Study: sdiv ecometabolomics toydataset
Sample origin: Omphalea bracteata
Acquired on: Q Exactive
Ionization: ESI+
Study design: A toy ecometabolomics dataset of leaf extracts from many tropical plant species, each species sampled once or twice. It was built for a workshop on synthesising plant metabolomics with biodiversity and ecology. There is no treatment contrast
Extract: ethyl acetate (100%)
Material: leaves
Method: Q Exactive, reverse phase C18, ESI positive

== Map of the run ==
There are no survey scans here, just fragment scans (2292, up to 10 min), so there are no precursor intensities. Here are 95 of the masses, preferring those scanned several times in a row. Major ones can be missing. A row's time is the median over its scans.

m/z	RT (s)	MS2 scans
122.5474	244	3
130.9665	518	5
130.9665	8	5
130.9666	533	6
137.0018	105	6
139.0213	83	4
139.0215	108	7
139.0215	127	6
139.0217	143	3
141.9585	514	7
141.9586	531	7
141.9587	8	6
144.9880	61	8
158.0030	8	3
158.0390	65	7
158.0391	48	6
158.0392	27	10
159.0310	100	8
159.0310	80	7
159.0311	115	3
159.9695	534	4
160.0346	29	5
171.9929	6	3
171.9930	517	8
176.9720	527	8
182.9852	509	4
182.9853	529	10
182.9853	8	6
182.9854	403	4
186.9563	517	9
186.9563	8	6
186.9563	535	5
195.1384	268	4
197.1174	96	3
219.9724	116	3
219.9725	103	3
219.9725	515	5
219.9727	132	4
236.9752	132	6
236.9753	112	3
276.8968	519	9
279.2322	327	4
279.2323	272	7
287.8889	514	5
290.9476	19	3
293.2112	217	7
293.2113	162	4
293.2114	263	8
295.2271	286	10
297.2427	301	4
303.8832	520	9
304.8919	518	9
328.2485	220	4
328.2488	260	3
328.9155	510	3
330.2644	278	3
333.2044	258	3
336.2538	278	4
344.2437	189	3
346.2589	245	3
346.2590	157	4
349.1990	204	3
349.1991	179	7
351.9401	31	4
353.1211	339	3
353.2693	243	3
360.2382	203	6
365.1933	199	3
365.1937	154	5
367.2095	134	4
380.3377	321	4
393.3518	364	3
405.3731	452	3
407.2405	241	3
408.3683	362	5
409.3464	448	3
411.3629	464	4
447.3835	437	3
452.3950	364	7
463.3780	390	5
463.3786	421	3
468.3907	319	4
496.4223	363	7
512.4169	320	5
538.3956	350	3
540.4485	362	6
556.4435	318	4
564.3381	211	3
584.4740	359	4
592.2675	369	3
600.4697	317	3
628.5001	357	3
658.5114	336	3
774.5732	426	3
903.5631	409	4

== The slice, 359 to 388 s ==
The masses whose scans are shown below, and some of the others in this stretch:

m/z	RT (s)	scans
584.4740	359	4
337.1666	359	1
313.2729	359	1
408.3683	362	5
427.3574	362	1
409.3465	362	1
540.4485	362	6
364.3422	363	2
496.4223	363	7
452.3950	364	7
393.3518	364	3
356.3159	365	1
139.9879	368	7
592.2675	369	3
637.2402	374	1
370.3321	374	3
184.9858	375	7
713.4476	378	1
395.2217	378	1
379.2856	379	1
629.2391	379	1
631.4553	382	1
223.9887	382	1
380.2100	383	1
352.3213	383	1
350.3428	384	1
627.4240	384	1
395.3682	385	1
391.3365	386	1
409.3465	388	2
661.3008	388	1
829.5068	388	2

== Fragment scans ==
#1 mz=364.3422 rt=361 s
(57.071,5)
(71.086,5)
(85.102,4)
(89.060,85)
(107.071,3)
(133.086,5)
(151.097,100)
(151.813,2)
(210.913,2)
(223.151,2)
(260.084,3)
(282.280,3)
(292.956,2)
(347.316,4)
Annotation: Tentatively 2-[2-(2-tetradecoxyethoxy)ethoxy]ethanol, CCCCCCCCCCCCCCOCCOCCOCCO or a related isomer (C20H42O4, [M+NH4]+).
Peak formulas, by exact mass:
151.097 C6H15O4+
85.102 C6H13+
71.086 C5H11+
57.071 C4H9+

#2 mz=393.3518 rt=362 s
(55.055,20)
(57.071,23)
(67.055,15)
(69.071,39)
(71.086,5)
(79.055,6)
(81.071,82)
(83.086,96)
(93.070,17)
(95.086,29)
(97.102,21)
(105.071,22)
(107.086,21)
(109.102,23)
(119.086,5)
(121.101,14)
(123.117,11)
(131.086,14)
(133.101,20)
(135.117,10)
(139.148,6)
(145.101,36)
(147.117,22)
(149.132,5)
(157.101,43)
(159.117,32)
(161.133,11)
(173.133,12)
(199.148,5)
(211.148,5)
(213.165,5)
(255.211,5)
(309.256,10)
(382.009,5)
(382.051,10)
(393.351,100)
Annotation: Best ion formula, uncertain: C29H45+.
Structure candidates, most likely first:
7alpha-Hydroxystigmasterol, CCC(C=CC(C)C1CCC2C3C(O)C=C4CC(O)CCC4(C)C3CCC12C)C(C)C as [M+H-2H2O]+ (0.08)
CCC(C=CC(C)C1CCC2C3C=CC4=CC=CCC4(C)C3CCC12C)C(C)C as [M+H]+ (0.05)
CCC(C=CC(C)C1CCC2C3CC=C4CC(O)CC(O)C4(C)C3CCC12C)C(C)C as [M+H-2H2O]+ (0.05)
not listed (0.82)
Peak formulas, by exact mass:
393.351 C29H45+ (precursor)
255.211 C19H27+
213.165 C16H21+
211.148 C16H19+
199.148 C15H19+
173.133 C13H17+
161.133 C12H17+
159.117 C12H15+
157.101 C12H13+
149.132 C11H17+
147.117 C11H15+
145.101 C11H13+
139.148 C10H19+
135.117 C10H15+
133.101 C10H13+
131.086 C10H11+
123.117 C9H15+
121.101 C9H13+
119.086 C9H11+
109.102 C8H13+
107.086 C8H11+
105.071 C8H9+
97.102 C7H13+
95.086 C7H11+
93.070 C7H9+
83.086 C6H11+
81.071 C6H9+
79.055 C6H7+
71.086 C5H11+
69.071 C5H9+
67.055 C5H7+
57.071 C4H9+
55.055 C4H7+

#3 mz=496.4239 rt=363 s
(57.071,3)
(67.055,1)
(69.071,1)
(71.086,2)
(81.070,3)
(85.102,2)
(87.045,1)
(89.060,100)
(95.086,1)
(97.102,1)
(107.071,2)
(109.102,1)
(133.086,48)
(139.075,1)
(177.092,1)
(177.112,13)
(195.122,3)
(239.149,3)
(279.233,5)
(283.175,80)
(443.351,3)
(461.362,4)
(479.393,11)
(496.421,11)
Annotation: Likely formula C26H54O7 ([M+NH4]+, ion C26H58NO7+).
Peak formulas, by exact mass:
496.421 C26H58NO7+ (precursor)
283.175 C12H27O7+

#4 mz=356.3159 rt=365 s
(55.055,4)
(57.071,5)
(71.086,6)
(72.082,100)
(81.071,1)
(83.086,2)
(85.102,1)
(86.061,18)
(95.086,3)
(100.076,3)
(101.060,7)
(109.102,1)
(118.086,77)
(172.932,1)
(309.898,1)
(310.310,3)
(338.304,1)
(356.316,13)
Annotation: Likely formula C21H41NO3 ([M+H]+, ion C21H42NO3+).
Peak formulas, by exact mass:
356.316 C21H42NO3+ (precursor)
118.086 C5H12NO2+
101.060 C5H9O2+
86.061 C4H8NO+
72.082 C4H10N+
71.086 C5H11+
57.071 C4H9+
55.055 C4H7+

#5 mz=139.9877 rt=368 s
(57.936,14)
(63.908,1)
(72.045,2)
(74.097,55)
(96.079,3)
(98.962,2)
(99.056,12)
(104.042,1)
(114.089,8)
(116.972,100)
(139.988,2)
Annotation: Likely inorganic or metal-containing ion. A better scan would help confirm this.

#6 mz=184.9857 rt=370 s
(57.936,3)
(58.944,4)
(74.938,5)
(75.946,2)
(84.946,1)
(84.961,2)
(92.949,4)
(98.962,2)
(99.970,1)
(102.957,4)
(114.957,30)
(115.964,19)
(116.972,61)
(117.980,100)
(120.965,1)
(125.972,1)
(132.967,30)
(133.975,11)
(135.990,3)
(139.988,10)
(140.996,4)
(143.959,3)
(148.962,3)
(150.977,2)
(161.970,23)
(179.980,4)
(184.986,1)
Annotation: Likely inorganic or metal-containing ion.

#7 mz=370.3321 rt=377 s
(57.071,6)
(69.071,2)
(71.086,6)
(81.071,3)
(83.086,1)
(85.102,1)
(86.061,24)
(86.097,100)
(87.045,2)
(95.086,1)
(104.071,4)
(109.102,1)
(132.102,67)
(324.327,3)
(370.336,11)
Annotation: Likely formula C22H43NO3 ([M+H]+, ion C22H44NO3+).
Peak formulas, by exact mass:
370.336 C22H44NO3+ (precursor)
132.102 C6H14NO2+
86.097 C5H12N+
86.061 C4H8NO+
71.086 C5H11+
57.071 C4H9+

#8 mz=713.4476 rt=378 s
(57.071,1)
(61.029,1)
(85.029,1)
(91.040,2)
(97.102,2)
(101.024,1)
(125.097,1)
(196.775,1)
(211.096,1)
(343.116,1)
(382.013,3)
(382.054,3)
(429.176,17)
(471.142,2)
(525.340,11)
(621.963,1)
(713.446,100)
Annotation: Small ions: 125.097 C8H13O+, 101.024 C4H5O3+, 97.102 C7H13+, 91.040 C3H7O3+, 85.029 C4H5O2+, 61.029 C2H5O2+. Tentative formulas, best first: C36H66NaO12+ 0.10.

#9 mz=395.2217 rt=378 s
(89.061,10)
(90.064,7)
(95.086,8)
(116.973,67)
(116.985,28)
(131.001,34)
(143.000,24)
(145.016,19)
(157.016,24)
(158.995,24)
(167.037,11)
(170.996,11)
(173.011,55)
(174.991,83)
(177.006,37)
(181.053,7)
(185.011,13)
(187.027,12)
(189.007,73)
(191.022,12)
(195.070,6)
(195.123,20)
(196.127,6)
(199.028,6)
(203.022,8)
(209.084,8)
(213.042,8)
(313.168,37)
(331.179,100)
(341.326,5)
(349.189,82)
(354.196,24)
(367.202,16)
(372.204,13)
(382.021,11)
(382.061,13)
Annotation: Small ions: 95.086 C7H11+, 89.061 C4H9O2+.

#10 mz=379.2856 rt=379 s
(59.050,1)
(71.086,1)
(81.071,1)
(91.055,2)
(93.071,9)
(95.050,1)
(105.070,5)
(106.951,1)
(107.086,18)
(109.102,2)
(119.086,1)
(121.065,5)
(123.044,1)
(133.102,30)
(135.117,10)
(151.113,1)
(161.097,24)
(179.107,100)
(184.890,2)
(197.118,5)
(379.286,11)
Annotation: Likely formula C23H38O4 ([M+H]+, ion C23H39O4+).
Structure candidates for C23H38O4 [M+H]+, most likely first:
CCCCCCCCCCCC(=O)OC1CC(C)(C)C2=CC(=O)OC2(C)C1 (in silico) (0.19)
not listed (0.81)
Peak formulas, by exact mass:
379.286 C23H39O4+ (precursor)
197.118 C11H17O3+
179.107 C11H15O2+
161.097 C11H13O+
135.117 C10H15+
133.102 C10H13+
121.065 C8H9O+
107.086 C8H11+
105.070 C8H9+
93.071 C7H9+

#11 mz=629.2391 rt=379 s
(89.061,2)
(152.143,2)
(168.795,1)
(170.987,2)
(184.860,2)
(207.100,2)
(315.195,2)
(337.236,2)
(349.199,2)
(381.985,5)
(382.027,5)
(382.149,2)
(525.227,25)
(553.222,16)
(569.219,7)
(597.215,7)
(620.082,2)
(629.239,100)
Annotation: Neutral losses: CH4O to 597.215, C2H4O2 to 569.219. Small ions: 152.143 C10H18N+, 89.061 C4H9O2+.

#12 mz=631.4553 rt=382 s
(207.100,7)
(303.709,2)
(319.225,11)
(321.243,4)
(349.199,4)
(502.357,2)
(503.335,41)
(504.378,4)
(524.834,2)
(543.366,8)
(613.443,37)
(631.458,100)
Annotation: Likely formula C36H64O7 ([M+Na]+, ion C36H64NaO7+). Another ion of the same compound would help confirm this.
Peak formulas, by exact mass:
631.458 C36H64NaO7+ (precursor)
613.443 C36H62NaO6+ (loss of H2O)
543.366 C31H52NaO6+ (loss of C5H12O)
503.335 C28H48NaO6+
349.199 C18H30NaO5+
319.225 C18H32NaO3+
207.100 C10H16NaO3+

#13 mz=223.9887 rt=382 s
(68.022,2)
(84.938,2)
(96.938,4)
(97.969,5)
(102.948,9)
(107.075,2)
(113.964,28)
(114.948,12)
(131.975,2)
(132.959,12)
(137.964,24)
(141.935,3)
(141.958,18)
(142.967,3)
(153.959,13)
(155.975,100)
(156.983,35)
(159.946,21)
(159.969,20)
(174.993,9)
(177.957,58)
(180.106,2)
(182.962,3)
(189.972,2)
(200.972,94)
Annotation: Likely inorganic or metal-containing ion.

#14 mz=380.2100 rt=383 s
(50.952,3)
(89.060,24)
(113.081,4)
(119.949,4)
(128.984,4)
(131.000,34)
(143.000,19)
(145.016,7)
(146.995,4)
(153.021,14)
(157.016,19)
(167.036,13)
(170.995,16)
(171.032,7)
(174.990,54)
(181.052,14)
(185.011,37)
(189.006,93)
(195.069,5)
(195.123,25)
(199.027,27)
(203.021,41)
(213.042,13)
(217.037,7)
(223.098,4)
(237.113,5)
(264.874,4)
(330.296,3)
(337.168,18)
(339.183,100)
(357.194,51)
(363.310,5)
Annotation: Likely metal adduct ion.

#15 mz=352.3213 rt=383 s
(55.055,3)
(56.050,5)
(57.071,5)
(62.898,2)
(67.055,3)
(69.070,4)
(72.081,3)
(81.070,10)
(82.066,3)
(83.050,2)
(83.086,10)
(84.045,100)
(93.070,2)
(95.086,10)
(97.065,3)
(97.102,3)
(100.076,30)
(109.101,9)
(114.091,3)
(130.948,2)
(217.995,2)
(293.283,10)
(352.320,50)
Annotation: Composition C22H42NO2+; not identified further.
Peak formulas, by exact mass:
352.320 C22H42NO2+ (precursor)
109.101 C8H13+
100.076 C5H10NO+
95.086 C7H11+
84.045 C4H6NO+
83.086 C6H11+
81.070 C6H9+
69.070 C5H9+
57.071 C4H9+
56.050 C3H6N+

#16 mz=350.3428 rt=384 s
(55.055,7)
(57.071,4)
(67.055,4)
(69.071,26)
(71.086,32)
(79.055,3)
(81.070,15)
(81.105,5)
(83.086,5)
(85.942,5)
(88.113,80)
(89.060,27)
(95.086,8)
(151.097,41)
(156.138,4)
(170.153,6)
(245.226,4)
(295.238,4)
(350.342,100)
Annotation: Likely amylamine-C18:2, CCCCCC=CCC=CCCCCCCCC(=O)NCCCCC or a close isomer (C23H43NO, [M+H]+).
Structure candidates for C23H43NO [M+H]+, most likely first:
amylamine-C18:2, CCCCCC=CCC=CCCCCCCCC(=O)NCCCCC (0.35)
not listed (0.65)
Peak formulas, by exact mass:
350.342 C23H44NO+ (precursor)
156.138 C9H18NO+
95.086 C7H11+
88.113 C5H14N+
83.086 C6H11+
81.070 C6H9+
79.055 C6H7+
71.086 C5H11+
69.071 C5H9+
67.055 C5H7+
57.071 C4H9+
55.055 C4H7+

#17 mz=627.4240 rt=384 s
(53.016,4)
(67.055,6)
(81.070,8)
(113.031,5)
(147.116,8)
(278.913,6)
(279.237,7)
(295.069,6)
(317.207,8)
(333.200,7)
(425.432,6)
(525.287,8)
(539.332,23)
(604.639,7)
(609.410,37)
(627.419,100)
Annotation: Small ions: 81.070 C6H9+, 67.055 C5H7+.

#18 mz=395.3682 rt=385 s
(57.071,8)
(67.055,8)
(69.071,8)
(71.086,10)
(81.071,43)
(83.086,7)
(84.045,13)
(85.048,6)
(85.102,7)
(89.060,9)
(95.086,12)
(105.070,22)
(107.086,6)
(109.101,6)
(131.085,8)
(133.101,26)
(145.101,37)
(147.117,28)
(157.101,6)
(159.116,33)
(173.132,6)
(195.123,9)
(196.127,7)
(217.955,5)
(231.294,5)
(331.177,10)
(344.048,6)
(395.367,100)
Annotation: Likely formula C29H50O2 ([M+H-2H2O]+, ion C29H47+). Class: Steroids and steroid derivatives.
Peak formulas, by exact mass:
395.367 C29H47+ (precursor)
157.101 C12H13+
147.117 C11H15+
145.101 C11H13+
133.101 C10H13+
109.101 C8H13+
107.086 C8H11+
105.070 C8H9+
95.086 C7H11+
85.102 C6H13+
83.086 C6H11+
81.071 C6H9+
71.086 C5H11+
69.071 C5H9+
67.055 C5H7+
57.071 C4H9+

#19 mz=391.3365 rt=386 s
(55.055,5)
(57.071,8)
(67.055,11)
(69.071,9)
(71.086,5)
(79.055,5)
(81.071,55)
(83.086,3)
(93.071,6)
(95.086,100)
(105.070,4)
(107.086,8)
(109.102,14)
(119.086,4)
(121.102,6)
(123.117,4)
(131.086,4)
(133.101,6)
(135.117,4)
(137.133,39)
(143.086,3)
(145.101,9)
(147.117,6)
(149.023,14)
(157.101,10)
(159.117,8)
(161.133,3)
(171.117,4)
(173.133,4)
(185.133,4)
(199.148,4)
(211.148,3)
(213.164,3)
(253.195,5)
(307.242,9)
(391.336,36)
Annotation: Best ion formula, uncertain: C29H43+.
Peak formulas, by exact mass:
391.336 C29H43+ (precursor)
307.242 C23H31+ (loss of C6H12)
253.195 C19H25+
159.117 C12H15+
157.101 C12H13+
147.117 C11H15+
145.101 C11H13+
137.133 C10H17+
133.101 C10H13+
121.102 C9H13+
119.086 C9H11+
109.102 C8H13+
107.086 C8H11+
105.070 C8H9+
95.086 C7H11+
93.071 C7H9+
81.071 C6H9+
79.055 C6H7+
71.086 C5H11+
69.071 C5H9+
67.055 C5H7+
57.071 C4H9+
55.055 C4H7+

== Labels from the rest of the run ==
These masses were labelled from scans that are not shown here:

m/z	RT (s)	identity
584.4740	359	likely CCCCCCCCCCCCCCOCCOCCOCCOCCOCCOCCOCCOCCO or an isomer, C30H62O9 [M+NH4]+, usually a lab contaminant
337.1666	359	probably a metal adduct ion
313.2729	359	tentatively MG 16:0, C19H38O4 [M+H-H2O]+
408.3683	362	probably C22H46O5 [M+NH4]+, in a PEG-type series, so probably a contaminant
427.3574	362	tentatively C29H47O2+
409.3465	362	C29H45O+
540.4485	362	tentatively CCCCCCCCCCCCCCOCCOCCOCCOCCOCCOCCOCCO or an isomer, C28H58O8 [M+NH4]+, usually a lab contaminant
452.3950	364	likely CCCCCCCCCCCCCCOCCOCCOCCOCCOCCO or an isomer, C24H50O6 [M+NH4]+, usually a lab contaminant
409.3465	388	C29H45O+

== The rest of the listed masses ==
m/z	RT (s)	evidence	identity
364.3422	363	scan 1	tentatively 2-[2-(2-tetradecoxyethoxy)ethoxy]ethanol or an isomer, C20H42O4 [M+NH4]+, usually a lab contaminant
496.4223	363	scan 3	probably C26H54O7 [M+NH4]+, in a PEG-type series, so probably a contaminant
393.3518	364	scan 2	tentatively C29H45+
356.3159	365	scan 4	probably C21H41NO3 [M+H]+
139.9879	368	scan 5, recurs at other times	probably an inorganic or metal-containing ion (perhaps background, or a peak's tail)
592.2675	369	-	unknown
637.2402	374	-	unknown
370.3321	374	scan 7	probably C22H43NO3 [M+H]+
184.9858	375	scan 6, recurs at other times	probably an inorganic or metal-containing ion (perhaps background, or a peak's tail)
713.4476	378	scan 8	unknown
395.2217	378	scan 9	unknown
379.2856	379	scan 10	probably C23H38O4 [M+H]+
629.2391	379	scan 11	unknown
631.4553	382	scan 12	probably C36H64O7 [M+Na]+
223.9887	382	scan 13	probably an inorganic or metal-containing ion
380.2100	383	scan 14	probably a metal adduct ion
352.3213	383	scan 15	C22H42NO2+
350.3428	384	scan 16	likely amylamine-C18:2 or an isomer, C23H43NO [M+H]+
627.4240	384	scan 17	unknown
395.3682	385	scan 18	probably C29H50O2 [M+H-2H2O]+
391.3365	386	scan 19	tentatively C29H43+
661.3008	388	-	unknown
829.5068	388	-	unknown